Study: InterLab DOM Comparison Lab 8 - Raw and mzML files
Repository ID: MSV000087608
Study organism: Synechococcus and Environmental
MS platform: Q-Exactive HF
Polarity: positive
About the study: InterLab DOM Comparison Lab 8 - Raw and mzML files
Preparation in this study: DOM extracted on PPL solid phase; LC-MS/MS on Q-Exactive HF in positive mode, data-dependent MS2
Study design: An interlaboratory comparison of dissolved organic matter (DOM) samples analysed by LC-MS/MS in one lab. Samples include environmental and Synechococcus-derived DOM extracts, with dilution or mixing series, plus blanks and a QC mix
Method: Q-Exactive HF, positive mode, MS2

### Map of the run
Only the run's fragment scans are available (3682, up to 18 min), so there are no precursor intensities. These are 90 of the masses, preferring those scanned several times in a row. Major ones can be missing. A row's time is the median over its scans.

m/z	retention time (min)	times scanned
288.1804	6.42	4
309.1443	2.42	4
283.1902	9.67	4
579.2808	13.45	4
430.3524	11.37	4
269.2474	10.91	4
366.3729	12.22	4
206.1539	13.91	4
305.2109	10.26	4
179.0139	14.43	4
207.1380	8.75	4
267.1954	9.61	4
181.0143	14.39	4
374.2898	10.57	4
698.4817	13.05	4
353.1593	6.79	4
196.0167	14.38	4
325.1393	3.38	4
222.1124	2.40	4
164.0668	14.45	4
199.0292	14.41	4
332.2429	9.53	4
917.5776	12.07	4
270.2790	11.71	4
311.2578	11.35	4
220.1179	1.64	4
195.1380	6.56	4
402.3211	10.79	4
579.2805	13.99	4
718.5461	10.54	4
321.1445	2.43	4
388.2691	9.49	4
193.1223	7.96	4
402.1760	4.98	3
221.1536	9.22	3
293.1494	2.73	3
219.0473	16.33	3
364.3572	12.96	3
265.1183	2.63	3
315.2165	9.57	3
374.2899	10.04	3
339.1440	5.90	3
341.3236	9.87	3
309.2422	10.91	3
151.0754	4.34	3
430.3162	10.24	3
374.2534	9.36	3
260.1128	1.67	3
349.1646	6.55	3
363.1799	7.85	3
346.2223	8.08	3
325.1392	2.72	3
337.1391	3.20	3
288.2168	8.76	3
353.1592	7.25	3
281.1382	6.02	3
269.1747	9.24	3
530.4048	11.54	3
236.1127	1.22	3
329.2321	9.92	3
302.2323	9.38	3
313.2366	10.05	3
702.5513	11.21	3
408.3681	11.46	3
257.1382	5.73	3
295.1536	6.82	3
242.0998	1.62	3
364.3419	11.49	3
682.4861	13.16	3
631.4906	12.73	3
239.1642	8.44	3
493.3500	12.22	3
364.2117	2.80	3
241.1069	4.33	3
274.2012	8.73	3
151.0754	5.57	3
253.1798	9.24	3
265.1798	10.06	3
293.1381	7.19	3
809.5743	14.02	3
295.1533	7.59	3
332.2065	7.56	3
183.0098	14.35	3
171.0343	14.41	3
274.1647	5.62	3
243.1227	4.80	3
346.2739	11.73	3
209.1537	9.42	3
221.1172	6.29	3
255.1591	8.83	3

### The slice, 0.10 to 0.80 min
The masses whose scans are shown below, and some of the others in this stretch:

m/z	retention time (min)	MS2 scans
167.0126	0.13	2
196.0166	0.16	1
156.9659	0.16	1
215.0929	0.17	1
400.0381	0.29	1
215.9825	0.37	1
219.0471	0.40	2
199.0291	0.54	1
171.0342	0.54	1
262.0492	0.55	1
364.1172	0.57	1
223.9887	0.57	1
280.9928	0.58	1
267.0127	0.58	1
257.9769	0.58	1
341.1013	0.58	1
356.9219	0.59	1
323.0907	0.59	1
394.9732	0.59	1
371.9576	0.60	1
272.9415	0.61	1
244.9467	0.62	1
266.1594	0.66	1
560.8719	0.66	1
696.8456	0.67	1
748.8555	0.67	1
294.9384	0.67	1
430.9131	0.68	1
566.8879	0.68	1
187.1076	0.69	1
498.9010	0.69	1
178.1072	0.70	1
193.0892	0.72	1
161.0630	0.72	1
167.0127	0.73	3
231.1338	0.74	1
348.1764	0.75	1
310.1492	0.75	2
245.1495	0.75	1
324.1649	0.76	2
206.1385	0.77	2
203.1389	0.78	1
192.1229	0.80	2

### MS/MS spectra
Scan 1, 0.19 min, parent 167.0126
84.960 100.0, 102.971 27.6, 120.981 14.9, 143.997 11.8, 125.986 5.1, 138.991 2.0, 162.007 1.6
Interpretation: Reads as inorganic or metal-containing ion.

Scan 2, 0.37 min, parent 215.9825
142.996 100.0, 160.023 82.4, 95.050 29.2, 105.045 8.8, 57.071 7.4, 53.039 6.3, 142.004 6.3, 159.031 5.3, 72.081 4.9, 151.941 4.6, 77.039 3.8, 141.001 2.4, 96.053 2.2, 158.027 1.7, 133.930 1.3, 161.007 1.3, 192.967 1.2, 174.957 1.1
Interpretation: Not annotated.

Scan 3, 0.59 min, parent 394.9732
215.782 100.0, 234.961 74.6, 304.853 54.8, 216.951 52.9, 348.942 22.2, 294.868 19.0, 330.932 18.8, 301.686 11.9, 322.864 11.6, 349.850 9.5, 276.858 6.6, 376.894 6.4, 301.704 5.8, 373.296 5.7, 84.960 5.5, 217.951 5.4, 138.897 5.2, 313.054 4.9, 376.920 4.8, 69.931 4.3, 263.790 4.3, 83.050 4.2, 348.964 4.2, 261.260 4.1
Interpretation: Reads as inorganic or metal-containing ion.

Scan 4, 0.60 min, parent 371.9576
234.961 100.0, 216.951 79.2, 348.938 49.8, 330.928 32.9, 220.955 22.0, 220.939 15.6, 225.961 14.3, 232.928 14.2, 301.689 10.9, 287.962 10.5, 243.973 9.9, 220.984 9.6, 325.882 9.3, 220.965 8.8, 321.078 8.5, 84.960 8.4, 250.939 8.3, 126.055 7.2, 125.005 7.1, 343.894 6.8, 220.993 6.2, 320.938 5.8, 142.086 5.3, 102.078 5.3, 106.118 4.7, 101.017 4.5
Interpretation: Reads as inorganic or metal-containing ion.

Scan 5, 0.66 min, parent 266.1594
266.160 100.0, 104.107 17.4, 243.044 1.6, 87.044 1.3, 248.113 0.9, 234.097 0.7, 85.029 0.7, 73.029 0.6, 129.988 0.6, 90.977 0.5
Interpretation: Tentatively C[N+](C)(C)CCOC1OC(CO)C(O)C(O)C1O or a related isomer (C11H24NO6, [M]+). Likely class: Organooxygen compounds.
Peaks: 87.044 = C4H7O2+; 104.107 = C5H14NO+; 266.160 = precursor

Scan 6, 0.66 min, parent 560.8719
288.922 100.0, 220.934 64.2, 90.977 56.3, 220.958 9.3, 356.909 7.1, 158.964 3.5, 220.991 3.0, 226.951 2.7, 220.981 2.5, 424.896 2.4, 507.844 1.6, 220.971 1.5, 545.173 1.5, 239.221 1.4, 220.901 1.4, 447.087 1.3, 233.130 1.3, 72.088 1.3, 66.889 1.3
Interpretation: Reads as inorganic or metal-containing ion.

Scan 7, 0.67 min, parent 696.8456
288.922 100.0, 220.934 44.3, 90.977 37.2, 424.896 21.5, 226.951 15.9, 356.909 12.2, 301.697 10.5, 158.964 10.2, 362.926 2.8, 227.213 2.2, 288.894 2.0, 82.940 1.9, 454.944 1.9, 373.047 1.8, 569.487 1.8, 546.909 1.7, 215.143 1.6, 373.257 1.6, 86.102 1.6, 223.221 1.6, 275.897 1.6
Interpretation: Reads as inorganic or metal-containing ion.

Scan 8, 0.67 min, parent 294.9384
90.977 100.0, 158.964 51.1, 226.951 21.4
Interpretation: Reads as salt cluster ion.

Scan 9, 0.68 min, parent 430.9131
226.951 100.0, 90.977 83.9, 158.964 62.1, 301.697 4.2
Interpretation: Reads as salt cluster ion.

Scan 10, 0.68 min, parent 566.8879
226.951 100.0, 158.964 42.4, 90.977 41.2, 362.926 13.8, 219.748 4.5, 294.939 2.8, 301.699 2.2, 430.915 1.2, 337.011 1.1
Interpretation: Reads as salt cluster ion.

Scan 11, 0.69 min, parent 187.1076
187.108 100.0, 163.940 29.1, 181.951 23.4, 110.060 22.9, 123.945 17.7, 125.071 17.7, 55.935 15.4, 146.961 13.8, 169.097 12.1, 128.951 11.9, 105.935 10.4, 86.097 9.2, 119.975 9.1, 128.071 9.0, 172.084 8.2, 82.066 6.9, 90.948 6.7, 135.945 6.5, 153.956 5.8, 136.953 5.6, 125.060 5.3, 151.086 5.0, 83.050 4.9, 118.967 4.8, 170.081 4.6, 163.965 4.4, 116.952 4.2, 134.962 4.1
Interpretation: Best ion formula, uncertain: C8H15N2O3+. This spectrum alone may not be enough to confirm it.

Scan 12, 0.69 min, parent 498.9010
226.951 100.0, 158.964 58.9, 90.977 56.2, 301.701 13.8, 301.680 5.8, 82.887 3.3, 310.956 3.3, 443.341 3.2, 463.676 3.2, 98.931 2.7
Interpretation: Reads as salt cluster ion.

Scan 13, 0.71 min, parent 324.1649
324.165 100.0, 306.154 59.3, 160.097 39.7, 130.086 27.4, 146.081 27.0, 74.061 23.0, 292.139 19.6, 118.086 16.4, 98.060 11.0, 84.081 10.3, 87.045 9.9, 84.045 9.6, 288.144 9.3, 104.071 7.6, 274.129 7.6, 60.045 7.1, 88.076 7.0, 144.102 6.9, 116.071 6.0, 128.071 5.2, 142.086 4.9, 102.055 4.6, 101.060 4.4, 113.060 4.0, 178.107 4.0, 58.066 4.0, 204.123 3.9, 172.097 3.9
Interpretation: Likely formula C13H25NO8 ([M+H]+, ion C13H26NO8+).
Peaks: 58.066 = C3H8N+; 60.045 = C2H6NO+; 74.061 = C3H8NO+; 84.045 = C4H6NO+; 84.081 = C5H10N+; 87.045 = C4H7O2+; 88.076 = C4H10NO+; 98.060 = C5H8NO+; 101.060 = C5H9O2+; 102.055 = C4H8NO2+; 104.071 = C4H10NO2+; 113.060 = C6H9O2+; 116.071 = C5H10NO2+; 118.086 = C5H12NO2+; 128.071 = C6H10NO2+; 130.086 = C6H12NO2+; 142.086 = C7H12NO2+; 144.102 = C7H14NO2+; 146.081 = C6H12NO3+; 160.097 = C7H14NO3+; 172.097 = C8H14NO3+; 178.107 = C7H16NO4+; 204.123 = C9H18NO4+; 274.129 = C12H20NO6+; 324.165 = precursor

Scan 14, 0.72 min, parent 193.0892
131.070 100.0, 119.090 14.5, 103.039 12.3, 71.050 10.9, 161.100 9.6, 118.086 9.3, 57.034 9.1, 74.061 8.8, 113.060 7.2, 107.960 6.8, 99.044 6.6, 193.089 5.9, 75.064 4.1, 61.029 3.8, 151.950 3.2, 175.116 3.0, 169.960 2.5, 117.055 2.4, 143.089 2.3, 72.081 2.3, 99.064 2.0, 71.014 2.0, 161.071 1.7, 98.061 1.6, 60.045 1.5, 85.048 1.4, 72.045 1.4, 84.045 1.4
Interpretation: Best ion formula, uncertain: C8H17O3S+.
Ranked candidates for C8H17O3S [M]+: COC(=O)CC(O)CC[S+](C)C (in silico), p=0.14; not listed, p=0.86
Peaks: 57.034 = C3H5O+; 71.050 = C4H7O+; 99.044 = C5H7O2+; 103.039 = C4H7O3+ loss of C4H10S; 113.060 = C6H9O2+; 119.090 = C6H15S+ loss of C2H2O3; 131.070 = C6H11O3+ loss of C2H6S; 193.089 = precursor

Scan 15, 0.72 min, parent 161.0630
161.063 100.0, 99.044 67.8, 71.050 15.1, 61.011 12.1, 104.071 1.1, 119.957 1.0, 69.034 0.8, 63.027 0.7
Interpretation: Best ion formula, uncertain: C7H13O2S+.
Ranked candidates for C7H13O2S [M]+: [(E)-4-methoxy-4-oxobut-2-enyl]-dimethylsulfanium, COC(=O)C=CC[S+](C)C, p=0.10; C=C(C[S+](C)C)C(=O)OC (in silico), p=0.05; CC(=O)C(=O)CC[S+](C)C (in silico), p=0.04; not listed, p=0.81
Peaks: 61.011 = C2H5S+; 71.050 = C4H7O+ loss of C3H6OS; 99.044 = C5H7O2+ loss of C2H6S; 161.063 = precursor

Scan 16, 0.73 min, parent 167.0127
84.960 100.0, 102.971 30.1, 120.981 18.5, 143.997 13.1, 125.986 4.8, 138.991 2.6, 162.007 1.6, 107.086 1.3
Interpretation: Reads as inorganic or metal-containing ion.

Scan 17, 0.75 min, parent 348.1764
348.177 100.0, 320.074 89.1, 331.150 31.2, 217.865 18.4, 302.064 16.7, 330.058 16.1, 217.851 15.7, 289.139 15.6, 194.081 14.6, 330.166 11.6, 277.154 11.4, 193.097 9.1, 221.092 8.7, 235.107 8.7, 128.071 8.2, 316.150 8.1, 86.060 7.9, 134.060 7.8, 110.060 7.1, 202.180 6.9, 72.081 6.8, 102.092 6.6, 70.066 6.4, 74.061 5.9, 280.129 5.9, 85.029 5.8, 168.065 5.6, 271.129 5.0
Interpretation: Neutral losses: NH3 to 331.150, H2O to 330.166. Small ions: 168.065 C8H10NO3+, 134.060 C8H8NO+, 128.071 C6H10NO2+, 110.060 C6H8NO+, 102.092 C5H12NO+, 86.060 C4H8NO+, 85.029 C4H5O2+, 74.061 C3H8NO+, 72.081 C4H10N+, 70.066 C4H8N+.

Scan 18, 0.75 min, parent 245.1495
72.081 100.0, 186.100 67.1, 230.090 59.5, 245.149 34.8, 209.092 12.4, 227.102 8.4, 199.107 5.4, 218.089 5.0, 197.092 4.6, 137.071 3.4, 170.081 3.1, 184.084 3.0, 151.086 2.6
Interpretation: Best ion formula, uncertain: C11H21N2O4+. This ion alone may not settle the call.
Peaks: 72.081 = C4H10N+; 197.092 = C9H13N2O3+; 199.107 = C9H15N2O3+ loss of C2H6O; 245.149 = precursor

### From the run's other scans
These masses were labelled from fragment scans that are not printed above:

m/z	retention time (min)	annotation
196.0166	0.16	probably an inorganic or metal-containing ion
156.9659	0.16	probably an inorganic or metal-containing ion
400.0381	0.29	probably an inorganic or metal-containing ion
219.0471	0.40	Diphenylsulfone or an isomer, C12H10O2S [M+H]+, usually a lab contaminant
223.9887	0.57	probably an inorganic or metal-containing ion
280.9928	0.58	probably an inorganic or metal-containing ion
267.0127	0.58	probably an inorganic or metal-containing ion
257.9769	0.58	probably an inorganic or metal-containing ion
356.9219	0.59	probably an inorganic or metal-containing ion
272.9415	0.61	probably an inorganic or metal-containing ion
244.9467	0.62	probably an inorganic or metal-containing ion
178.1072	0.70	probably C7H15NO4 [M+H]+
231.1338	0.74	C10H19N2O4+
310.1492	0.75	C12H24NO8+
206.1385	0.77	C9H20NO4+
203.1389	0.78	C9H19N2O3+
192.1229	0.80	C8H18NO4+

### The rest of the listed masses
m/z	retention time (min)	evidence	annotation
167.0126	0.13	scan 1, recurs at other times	probably an inorganic or metal-containing ion (perhaps background, or a peak's tail)
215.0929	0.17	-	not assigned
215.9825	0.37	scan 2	not assigned
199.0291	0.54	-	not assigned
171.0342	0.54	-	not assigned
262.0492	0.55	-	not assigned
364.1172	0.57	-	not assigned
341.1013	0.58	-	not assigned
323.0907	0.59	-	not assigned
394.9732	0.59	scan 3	probably an inorganic or metal-containing ion
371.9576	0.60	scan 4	probably an inorganic or metal-containing ion
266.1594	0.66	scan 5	tentatively C[N+](C)(C)CCOC1OC(CO)C(O)C(O)C1O or an isomer, C11H24NO6 [M]+
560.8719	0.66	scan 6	probably an inorganic or metal-containing ion
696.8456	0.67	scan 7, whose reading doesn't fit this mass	not assigned
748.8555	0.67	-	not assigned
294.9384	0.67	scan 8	probably a salt cluster ion
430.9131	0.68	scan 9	probably a salt cluster ion
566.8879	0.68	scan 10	probably a salt cluster ion
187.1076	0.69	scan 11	tentatively C8H15N2O3+
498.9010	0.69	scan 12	probably a salt cluster ion
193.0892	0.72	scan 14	tentatively C8H17O3S+
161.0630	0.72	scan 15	tentatively C7H13O2S+
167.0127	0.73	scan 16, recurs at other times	probably an inorganic or metal-containing ion (perhaps background, or a peak's tail)
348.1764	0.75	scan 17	not assigned
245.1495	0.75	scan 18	tentatively C11H21N2O4+
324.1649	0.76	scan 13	probably C13H25NO8 [M+H]+